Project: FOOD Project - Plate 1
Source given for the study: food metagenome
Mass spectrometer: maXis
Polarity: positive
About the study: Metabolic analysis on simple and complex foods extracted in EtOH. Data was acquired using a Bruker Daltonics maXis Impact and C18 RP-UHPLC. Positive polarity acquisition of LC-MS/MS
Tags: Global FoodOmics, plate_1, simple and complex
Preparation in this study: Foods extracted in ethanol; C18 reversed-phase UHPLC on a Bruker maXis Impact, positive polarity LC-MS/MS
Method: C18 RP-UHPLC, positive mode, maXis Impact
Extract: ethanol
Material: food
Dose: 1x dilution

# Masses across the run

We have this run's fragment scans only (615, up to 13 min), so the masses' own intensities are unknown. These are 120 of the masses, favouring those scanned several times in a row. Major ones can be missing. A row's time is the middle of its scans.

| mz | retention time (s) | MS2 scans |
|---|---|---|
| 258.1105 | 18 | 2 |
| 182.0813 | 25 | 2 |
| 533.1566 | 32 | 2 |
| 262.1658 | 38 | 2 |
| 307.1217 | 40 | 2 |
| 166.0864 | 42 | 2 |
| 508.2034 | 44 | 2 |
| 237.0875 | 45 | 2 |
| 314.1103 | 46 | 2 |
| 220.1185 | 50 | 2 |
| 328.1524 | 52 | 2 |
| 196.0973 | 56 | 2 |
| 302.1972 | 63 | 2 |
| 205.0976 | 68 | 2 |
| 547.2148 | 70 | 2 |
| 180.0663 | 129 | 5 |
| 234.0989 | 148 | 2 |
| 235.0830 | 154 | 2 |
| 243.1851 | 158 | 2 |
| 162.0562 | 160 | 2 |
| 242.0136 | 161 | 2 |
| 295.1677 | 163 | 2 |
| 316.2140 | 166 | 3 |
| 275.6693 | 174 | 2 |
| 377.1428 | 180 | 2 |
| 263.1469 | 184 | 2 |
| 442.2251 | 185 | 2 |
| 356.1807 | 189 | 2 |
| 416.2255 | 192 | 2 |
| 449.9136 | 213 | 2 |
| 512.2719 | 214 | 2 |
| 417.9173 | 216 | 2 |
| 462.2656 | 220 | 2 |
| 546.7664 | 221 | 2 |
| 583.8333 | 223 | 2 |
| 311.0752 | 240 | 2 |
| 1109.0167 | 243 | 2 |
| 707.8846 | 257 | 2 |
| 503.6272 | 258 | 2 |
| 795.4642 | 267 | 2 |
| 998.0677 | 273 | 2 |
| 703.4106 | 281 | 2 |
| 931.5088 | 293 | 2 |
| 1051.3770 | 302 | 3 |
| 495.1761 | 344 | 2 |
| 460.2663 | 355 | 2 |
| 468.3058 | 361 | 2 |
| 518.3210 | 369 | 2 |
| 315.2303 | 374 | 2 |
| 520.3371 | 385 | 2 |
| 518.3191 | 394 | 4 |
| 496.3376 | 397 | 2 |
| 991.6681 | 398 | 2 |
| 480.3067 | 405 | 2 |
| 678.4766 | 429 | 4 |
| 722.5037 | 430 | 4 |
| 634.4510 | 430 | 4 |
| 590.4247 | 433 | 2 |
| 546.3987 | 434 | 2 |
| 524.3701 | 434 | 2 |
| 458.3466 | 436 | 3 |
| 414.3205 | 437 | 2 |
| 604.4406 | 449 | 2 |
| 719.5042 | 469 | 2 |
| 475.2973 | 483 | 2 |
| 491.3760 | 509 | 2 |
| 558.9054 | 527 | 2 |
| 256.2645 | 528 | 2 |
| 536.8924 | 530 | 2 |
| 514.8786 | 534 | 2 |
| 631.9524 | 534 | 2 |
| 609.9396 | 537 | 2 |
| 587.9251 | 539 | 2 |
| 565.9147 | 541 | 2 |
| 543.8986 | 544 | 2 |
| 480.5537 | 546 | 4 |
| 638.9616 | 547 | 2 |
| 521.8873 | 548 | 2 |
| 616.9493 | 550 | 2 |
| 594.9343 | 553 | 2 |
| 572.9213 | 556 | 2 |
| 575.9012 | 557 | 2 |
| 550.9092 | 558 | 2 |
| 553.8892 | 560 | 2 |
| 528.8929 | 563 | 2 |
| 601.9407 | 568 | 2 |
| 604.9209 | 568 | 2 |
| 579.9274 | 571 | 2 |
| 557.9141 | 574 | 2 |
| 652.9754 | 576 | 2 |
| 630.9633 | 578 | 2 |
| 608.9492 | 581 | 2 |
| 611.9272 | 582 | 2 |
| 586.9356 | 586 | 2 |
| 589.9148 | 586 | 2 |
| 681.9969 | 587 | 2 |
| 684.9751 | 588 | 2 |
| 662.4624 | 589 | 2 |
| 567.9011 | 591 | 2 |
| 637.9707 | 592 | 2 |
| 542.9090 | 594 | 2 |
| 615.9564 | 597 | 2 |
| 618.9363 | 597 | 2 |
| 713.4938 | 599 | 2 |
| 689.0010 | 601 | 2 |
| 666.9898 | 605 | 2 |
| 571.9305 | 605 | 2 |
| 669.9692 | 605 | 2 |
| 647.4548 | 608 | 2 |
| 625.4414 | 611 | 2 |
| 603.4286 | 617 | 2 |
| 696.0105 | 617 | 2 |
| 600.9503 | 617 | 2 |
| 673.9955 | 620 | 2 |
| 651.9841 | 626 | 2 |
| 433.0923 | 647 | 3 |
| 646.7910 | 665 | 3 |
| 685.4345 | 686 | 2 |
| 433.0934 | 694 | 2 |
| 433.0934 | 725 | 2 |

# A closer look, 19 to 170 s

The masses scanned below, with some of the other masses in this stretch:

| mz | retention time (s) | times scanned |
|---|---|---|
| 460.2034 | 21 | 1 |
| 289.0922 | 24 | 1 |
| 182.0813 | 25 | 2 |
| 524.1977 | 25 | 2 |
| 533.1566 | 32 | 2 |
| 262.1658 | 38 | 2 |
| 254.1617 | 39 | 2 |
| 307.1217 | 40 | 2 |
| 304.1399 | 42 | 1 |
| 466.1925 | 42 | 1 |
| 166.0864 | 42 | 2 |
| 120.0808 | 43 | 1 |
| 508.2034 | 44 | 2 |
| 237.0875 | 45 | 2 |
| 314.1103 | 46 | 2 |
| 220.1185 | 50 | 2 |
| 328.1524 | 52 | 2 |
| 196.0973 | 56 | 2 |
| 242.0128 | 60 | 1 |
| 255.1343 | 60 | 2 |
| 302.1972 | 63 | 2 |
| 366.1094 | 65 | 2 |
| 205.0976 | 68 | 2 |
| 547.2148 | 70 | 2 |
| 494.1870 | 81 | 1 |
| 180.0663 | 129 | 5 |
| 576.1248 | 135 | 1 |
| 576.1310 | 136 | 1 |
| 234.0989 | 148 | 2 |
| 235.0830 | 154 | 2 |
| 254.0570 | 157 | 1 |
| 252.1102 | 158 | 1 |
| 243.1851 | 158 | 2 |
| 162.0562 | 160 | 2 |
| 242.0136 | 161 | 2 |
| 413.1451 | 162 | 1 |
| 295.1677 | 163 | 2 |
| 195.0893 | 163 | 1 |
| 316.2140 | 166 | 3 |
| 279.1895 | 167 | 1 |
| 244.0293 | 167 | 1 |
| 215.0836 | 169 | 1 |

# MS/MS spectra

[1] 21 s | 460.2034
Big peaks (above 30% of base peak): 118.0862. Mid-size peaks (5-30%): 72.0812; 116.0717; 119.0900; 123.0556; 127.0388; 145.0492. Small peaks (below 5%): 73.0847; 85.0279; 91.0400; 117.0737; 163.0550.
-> Low-mass fragments fit 118.0862 C5H12NO2+, 116.0717 C5H10NO2+, 72.0812 C4H10N+.

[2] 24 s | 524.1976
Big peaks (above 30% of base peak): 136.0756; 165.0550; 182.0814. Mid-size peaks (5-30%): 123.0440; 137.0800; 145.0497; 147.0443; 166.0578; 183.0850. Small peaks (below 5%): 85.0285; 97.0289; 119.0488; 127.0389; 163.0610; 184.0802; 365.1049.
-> Candidate ion formulas, none certain: C21H34NO14+ 0.48.

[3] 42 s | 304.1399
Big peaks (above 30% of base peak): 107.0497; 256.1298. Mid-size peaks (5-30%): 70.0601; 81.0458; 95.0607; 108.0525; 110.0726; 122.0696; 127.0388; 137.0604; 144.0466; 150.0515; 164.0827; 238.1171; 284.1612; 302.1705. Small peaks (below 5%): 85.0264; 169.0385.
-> Ion formula probably C13H22NO7+.
Assigned peaks: 85.0264: C4H5O2+; 107.0497: C7H7O+; 127.0388: C6H7O3+; 137.0604: C8H9O2+
Structure candidates for C13H18O7 [M+NH4]+, most likely first: Salicin, OCc1ccccc1OC1OC(CO)C(O)C(O)C1O: 28%; none of these: 72%

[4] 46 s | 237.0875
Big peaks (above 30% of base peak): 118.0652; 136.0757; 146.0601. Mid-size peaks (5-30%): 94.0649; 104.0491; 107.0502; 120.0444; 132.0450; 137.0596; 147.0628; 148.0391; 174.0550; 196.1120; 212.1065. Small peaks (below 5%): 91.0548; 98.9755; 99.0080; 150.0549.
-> C11H12N2O4, [M+H]+: Formylkynurenine or an isomer (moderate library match). NC(CC(=O)c1ccccc1NC=O)C(=O)O.
Assigned peaks: 91.0548: C7H7+; 94.0649: C6H8N+; 99.0080: C4H3O3+; 104.0491: C7H6N+; 118.0652: C8H8N+; 120.0444: C7H6NO+; 132.0450: C8H6NO+; 136.0757: C8H10NO+; 146.0601: C9H8NO+ (C2H5NO3 lost); 148.0391: C8H6NO2+ (C3H7NO2 lost); 150.0549: C8H8NO2+ (C3H5NO2 lost); 174.0550: C10H8NO2+ (CH5NO2 lost)

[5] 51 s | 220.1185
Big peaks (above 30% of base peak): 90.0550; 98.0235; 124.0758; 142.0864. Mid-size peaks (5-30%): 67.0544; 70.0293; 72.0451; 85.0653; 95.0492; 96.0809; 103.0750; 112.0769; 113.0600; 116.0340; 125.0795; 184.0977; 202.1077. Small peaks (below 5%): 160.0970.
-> [M+H]+ of C9H17NO5. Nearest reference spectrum pantothenic acid, CC(C)(CO)C(O)C(=O)NCCC(=O)O; the fit is partial, so an isomer is as likely.
Assigned peaks: 67.0544: C5H7+; 70.0293: C3H4NO+; 72.0451: C3H6NO+; 85.0653: C5H9O+; 90.0550: C3H8NO2+; 95.0492: C6H7O+; 96.0809: C6H10N+; 98.0235: C4H4NO2+; 103.0750: C5H11O2+; 112.0769: C6H10NO+; 113.0600: C6H9O2+; 116.0340: C4H6NO3+; 124.0758: C7H10NO+; 142.0864: C7H12NO2+ (C2H6O3 lost); 160.0970: C7H14NO3+ (C2H4O2 lost); 184.0977: C9H14NO3+ (2 H2O lost); 202.1077: C9H16NO4+ (H2O lost)

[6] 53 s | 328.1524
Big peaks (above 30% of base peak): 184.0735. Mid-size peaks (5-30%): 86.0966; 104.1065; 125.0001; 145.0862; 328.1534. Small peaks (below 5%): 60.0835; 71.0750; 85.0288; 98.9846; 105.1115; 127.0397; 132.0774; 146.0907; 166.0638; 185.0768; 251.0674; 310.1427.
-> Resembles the [M+H]+ spectrum of LPC 10:0 (m/z 412.2459); the precursor differs by -C6H12. So [M+H]+ of C12H26NO7P. Probably C6H12 fewer (shorter chain); the site is not known. Treat the relationship as a lead only.
Assigned peaks: 86.0966: C5H12N+; 104.1065: C5H14NO+; 125.0001: C2H6O4P+; 145.0862: C7H13O3+; 184.0735: C5H15NO4P+; 310.1427: C12H25NO6P+ (H2O lost); 328.1534: C12H27NO7P+ (precursor)

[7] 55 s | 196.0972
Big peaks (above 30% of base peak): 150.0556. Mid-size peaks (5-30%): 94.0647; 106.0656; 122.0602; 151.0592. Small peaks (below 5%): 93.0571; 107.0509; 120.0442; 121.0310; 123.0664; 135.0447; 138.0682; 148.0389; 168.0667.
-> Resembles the [M+H]+ spectrum of benzocaine (CCOC(=O)c1ccc(N)cc1, m/z 166.0863); the precursor differs by +CH2O. Likely C10H13NO3, observed as [M+H]+. Treat the relationship as a lead only.
Assigned peaks: 94.0647: C6H8N+; 120.0442: C7H6NO+ (C3H8O2 lost); 122.0602: C7H8NO+ (C3H6O2 lost); 150.0556: C8H8NO2+ (C2H6O lost); 168.0667: C8H10NO3+ (C2H4 lost)

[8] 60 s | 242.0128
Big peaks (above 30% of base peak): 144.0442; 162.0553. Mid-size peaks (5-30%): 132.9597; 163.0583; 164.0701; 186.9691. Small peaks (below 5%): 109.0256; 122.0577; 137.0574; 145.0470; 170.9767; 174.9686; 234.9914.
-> C9H8NO5S+; most likely C9H7NO5S as [M+H]+. No structure assigned.
Assigned peaks: 132.9597: C3HO4S+; 144.0442: C9H6NO+ (H2O4S lost); 162.0553: C9H8NO2+ (SO3 lost); 174.9686: C5H3O5S+ (C4H5N lost)
Structure candidates for C9H7NO5S [M+H]+, most likely first: 2,8-Quinolinediol 2-sulfate, O=S(=O)(O)Oc1ccc2cccc(O)c2n1: 10%; O=S(=O)(O)Oc1cc(O)c2ccccc2n1 (in silico): 3%; none of these: 87%

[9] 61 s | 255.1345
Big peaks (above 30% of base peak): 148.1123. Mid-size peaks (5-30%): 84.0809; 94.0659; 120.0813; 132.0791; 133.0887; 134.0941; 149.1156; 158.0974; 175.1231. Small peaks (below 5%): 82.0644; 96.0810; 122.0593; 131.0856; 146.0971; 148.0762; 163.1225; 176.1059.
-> C12H19N2O4+; most likely C12H18N2O4 as [M+H]+. No structure assigned.
Assigned peaks: 84.0809: C5H10N+; 94.0659: C6H8N+; 120.0813: C8H10N+; 132.0791: C9H10N+; 146.0971: C10H12N+; 148.1123: C10H14N+; 158.0974: C11H12N+; 163.1225: C10H15N2+ (C2H4O4 lost); 175.1231: C11H15N2+ (CH4O4 lost)

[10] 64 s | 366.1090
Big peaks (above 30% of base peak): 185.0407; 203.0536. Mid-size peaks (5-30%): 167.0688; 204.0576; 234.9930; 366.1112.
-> Candidate ion formulas, none certain: C16H20N3O5S+ 0.19.

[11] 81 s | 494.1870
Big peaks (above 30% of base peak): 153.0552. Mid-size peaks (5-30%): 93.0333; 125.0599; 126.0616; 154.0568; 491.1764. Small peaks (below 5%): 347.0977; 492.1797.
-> Ion formula probably C19H29N5NaO9+. This ion alone may not settle the call.
Assigned peaks: 93.0333: C6H5O+; 125.0599: C7H9O2+; 153.0552: C8H9O3+

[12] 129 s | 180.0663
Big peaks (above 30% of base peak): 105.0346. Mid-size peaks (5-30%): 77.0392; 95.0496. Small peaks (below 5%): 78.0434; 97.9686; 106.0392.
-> The ion is C9H10NO3+.
Assigned peaks: 77.0392: C6H5+; 95.0496: C6H7O+ (C3H3NO2 lost); 105.0346: C7H5O+ (C2H5NO2 lost)

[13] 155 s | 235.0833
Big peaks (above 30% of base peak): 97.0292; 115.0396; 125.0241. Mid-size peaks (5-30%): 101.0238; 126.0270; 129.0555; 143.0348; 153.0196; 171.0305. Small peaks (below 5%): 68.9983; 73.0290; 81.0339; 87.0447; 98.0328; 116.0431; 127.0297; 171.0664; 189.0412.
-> C9H15O7+; most likely C9H14O7 as [M+H]+. No structure assigned. Likely class: Carboxylic acids and derivatives.
Assigned peaks: 97.0292: C5H5O2+; 101.0238: C4H5O3+; 115.0396: C5H7O3+; 125.0241: C6H5O3+; 129.0555: C6H9O3+; 143.0348: C6H7O4+ (C3H8O3 lost); 153.0196: C7H5O4+

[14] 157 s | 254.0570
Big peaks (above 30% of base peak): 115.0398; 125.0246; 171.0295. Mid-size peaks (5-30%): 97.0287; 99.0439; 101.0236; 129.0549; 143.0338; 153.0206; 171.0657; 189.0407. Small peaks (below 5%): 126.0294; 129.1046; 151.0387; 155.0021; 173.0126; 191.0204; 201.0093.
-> Candidate ion formulas, none certain: C11H13NO4P+ 0.68; C10H12N3O3S+ 0.09. The first would be C11H12NO4P as [M+H]+.

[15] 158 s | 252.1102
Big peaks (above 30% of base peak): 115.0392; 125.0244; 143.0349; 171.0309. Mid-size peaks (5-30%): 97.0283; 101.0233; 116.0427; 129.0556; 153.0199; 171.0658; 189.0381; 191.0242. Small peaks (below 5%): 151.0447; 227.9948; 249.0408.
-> Appears at about the same time as scan 13, and the two masses fit one molecule, C9H14O7, as [M+H]+ there and [M+NH4]+ here. From this scan alone: Not annotated.

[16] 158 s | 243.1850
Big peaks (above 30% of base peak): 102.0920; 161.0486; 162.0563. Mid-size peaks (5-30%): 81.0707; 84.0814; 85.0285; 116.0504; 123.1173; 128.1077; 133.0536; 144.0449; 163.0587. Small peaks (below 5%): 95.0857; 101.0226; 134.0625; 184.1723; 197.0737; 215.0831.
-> Low-mass fragments fit 123.1173 C9H15+, 84.0814 C5H10N+, 81.0707 C6H9+.

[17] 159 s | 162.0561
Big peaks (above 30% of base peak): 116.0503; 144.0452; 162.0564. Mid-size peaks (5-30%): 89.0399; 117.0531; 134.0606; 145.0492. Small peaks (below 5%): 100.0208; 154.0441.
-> C9H8NO2+; most likely C9H7NO2 as [M+H]+. No structure assigned.
Assigned peaks: 89.0399: C7H5+ (C2H3NO2 lost); 116.0503: C8H6N+ (CH2O2 lost); 134.0606: C8H8NO+ (CO lost); 144.0452: C9H6NO+ (H2O lost)

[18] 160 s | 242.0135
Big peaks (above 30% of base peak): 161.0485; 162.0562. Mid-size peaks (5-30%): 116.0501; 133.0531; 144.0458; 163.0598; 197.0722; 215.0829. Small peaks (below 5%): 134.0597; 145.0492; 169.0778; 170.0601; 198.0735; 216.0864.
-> C9H8NO5S+; most likely C9H7NO5S as [M+H]+. No structure assigned.
Assigned peaks: 116.0501: C8H6N+; 144.0458: C9H6NO+ (H2O4S lost); 162.0562: C9H8NO2+ (SO3 lost)
Structure candidates for C9H7NO5S [M+H]+, most likely first: (2-oxo-1H-quinolin-8-yl) hydrogen sulfate, O=c1ccc2cccc(OS(=O)(=O)O)c2[nH]1: 24%; (8-hydroxyquinolin-5-yl) hydrogen sulfate, O=S(=O)(O)Oc1ccc(O)c2ncccc12: 10%; 2,8-Quinolinediol 2-sulfate, O=S(=O)(O)Oc1ccc2cccc(O)c2n1: 3%; none of these: 63%

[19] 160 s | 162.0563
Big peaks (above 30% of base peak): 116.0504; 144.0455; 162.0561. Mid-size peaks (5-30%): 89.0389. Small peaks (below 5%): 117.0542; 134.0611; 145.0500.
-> C9H8NO2+; most likely C9H7NO2 as [M+H]+. No structure assigned. Likely class: Quinolines and derivatives.
Assigned peaks: 89.0389: C7H5+ (C2H3NO2 lost); 116.0504: C8H6N+ (CH2O2 lost); 144.0455: C9H6NO+ (H2O lost); 162.0561: C9H8NO2+ (precursor)

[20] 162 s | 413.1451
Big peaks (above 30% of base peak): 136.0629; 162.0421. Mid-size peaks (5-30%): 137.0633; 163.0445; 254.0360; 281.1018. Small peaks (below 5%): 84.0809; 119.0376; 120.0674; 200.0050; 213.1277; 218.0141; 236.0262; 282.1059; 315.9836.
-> Reads as metal adduct ion.

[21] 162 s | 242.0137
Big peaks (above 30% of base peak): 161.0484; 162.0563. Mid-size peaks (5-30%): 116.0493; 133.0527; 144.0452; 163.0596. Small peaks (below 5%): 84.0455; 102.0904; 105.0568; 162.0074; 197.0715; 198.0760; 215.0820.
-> C9H8NO5S+; most likely C9H7NO5S as [M+H]+. No structure assigned.
Assigned peaks: 116.0493: C8H6N+; 144.0452: C9H6NO+ (H2O4S lost); 162.0563: C9H8NO2+ (SO3 lost)
Structure candidates for C9H7NO5S [M+H]+, most likely first: (2-oxo-1H-quinolin-8-yl) hydrogen sulfate, O=c1ccc2cccc(OS(=O)(=O)O)c2[nH]1: 24%; (8-hydroxyquinolin-5-yl) hydrogen sulfate, O=S(=O)(O)Oc1ccc(O)c2ncccc12: 10%; 2,8-Quinolinediol 2-sulfate, O=S(=O)(O)Oc1ccc2cccc(O)c2n1: 3%; none of these: 63%

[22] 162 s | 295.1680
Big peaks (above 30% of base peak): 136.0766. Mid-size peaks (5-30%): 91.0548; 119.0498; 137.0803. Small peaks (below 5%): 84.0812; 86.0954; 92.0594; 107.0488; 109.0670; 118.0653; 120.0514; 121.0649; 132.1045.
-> H-Tyr-Leu-OH, CC(C)CC(NC(=O)C(N)Cc1ccc(O)cc1)C(=O)O or a close isomer (C15H22N2O4, [M+H]+). Likely class: Carboxylic acids and derivatives.
Assigned peaks: 91.0548: C7H7+; 119.0498: C8H7O+; 136.0766: C8H10NO+
Structure candidates for C15H22N2O4 [M+H]+, most likely first: H-Tyr-Leu-OH, CC(C)CC(NC(=O)C(N)Cc1ccc(O)cc1)C(=O)O: 41%; H-Tyr-Ile-OH, CCC(C)C(NC(=O)C(N)Cc1ccc(O)cc1)C(=O)O: 9%; none of these: 50%

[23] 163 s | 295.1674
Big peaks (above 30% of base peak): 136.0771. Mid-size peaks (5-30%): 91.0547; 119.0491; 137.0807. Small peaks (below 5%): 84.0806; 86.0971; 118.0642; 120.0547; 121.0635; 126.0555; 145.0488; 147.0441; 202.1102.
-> H-Tyr-Leu-OH, CC(C)CC(NC(=O)C(N)Cc1ccc(O)cc1)C(=O)O or a close isomer (C15H22N2O4, [M+H]+). Likely class: Carboxylic acids and derivatives.
Assigned peaks: 91.0547: C7H7+; 119.0491: C8H7O+; 136.0771: C8H10NO+
Structure candidates for C15H22N2O4 [M+H]+, most likely first: H-Tyr-Leu-OH, CC(C)CC(NC(=O)C(N)Cc1ccc(O)cc1)C(=O)O: 41%; H-Tyr-Ile-OH, CCC(C)C(NC(=O)C(N)Cc1ccc(O)cc1)C(=O)O: 9%; none of these: 50%

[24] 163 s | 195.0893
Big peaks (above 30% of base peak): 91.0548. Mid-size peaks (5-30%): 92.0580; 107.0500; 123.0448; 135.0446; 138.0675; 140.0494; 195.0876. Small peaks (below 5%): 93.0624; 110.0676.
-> Ion formula probably C8H11N4O2+.

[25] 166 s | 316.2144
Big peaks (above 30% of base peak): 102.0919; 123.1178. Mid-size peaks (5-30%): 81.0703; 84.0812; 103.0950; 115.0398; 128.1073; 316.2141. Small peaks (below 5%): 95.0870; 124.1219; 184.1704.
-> C16H30NO5+; most likely C16H29NO5 as [M+H]+. No structure assigned. Likely class: Fatty Acyls.
Assigned peaks: 81.0703: C6H9+; 84.0812: C5H10N+; 102.0919: C5H12NO+; 115.0398: C5H7O3+; 123.1178: C9H15+; 128.1073: C7H14NO+; 316.2141: C16H30NO5+ (precursor)
Structure candidates for C16H29NO5 [M+H]+, most likely first: COC(=O)CCC(=O)OCCN1C(C)(C)CC(O)CC1(C)C: 11%; CC1(C)CC(OC(=O)CCCC(=O)O)CC(C)(C)N1CCO (in silico): 3%; COC(=O)CCC(=O)OC1CC(C)(C)N(CCO)C(C)(C)C1 (in silico): 3%; none of these: 83%

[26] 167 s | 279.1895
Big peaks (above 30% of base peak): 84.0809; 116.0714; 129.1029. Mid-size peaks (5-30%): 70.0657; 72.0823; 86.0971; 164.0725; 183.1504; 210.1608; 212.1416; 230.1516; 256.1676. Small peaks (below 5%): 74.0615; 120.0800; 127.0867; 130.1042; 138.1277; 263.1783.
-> Candidate ion formulas, none certain: C12H27N2O5+ 0.17. Low-mass fragments fit 116.0714 C5H10NO2+, 86.0971 C5H12N+, 84.0809 C5H10N+, 72.0823 C4H10N+, 70.0657 C4H8N+. Commonly read as 84.0809 (lysine or pipecolate immonium), 70.0657 (proline immonium), though other structures fit.

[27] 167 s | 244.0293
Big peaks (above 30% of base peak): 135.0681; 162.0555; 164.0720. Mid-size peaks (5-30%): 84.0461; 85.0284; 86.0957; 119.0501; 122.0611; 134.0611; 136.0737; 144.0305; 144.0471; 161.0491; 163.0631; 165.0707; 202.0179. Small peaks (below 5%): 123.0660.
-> Precursor loses SO3 to 164.0720.

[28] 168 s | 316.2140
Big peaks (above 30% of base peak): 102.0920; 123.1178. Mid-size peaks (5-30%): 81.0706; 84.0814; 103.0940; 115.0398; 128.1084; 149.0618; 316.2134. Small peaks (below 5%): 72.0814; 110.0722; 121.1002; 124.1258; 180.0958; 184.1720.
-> C16H30NO5+; most likely C16H29NO5 as [M+H]+. No structure assigned. Likely class: Fatty Acyls.
Assigned peaks: 81.0706: C6H9+; 84.0814: C5H10N+; 102.0920: C5H12NO+; 115.0398: C5H7O3+; 123.1178: C9H15+; 128.1084: C7H14NO+; 316.2134: C16H30NO5+ (precursor)
Structure candidates for C16H29NO5 [M+H]+, most likely first: COC(=O)CCC(=O)OCCN1C(C)(C)CC(O)CC1(C)C: 11%; CC1(C)CC(OC(=O)CCCC(=O)O)CC(C)(C)N1CCO (in silico): 3%; COC(=O)CCC(=O)OC1CC(C)(C)N(CCO)C(C)(C)C1 (in silico): 3%; none of these: 83%

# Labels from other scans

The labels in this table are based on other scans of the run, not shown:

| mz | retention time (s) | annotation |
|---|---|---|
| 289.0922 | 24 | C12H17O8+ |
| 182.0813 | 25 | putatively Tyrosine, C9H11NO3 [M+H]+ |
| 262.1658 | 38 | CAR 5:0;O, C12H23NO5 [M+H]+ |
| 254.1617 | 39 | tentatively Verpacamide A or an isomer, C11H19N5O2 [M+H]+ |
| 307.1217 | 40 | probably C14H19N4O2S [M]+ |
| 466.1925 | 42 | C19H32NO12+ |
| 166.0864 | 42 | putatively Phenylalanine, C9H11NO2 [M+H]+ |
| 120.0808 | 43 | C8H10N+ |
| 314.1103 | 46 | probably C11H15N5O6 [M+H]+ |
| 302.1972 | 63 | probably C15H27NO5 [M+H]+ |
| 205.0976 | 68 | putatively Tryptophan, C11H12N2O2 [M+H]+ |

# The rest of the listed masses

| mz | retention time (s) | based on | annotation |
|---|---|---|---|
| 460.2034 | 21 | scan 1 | unknown |
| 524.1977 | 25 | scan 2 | unknown |
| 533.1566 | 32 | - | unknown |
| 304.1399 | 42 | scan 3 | tentatively C13H22NO7+ |
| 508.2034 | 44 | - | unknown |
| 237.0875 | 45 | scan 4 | tentatively Formylkynurenine or an isomer, C11H12N2O4 [M+H]+ |
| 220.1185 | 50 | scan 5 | tentatively pantothenic acid or an isomer, C9H17NO5 [M+H]+ |
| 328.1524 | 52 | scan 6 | probably C12H26NO7P [M+H]+ |
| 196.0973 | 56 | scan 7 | probably C10H13NO3 [M+H]+ |
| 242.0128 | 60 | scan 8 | probably C9H7NO5S [M+H]+ |
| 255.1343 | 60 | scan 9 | probably C12H18N2O4 [M+H]+ |
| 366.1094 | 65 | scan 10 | unknown |
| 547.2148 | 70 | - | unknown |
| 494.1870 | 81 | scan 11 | tentatively C19H29N5NaO9+ |
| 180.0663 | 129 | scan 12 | C9H10NO3+ |
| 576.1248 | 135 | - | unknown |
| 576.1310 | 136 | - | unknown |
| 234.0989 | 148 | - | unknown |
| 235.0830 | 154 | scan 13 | probably C9H14O7 [M+H]+ |
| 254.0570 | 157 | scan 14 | unknown |
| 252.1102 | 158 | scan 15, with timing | probably [M+NH4]+ of the molecule that gives 235.0830 (C9H14O7) |
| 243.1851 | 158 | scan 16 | unknown |
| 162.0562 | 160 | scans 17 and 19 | probably C9H7NO2 [M+H]+ |
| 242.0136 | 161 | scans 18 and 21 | probably C9H7NO5S [M+H]+ |
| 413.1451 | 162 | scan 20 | probably a metal adduct ion |
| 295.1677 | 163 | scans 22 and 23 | H-Tyr-Leu-OH or an isomer, C15H22N2O4 [M+H]+ |
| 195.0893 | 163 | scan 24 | tentatively C8H11N4O2+ |
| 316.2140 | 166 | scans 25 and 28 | probably C16H29NO5 [M+H]+ |
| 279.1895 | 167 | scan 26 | unknown |
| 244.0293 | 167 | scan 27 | unknown |
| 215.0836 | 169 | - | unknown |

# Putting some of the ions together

- At 154 s, 2 masses probably come from one molecule, C9H14O7: 235.0830 [M+H]+ and 252.1102 [M+NH4]+.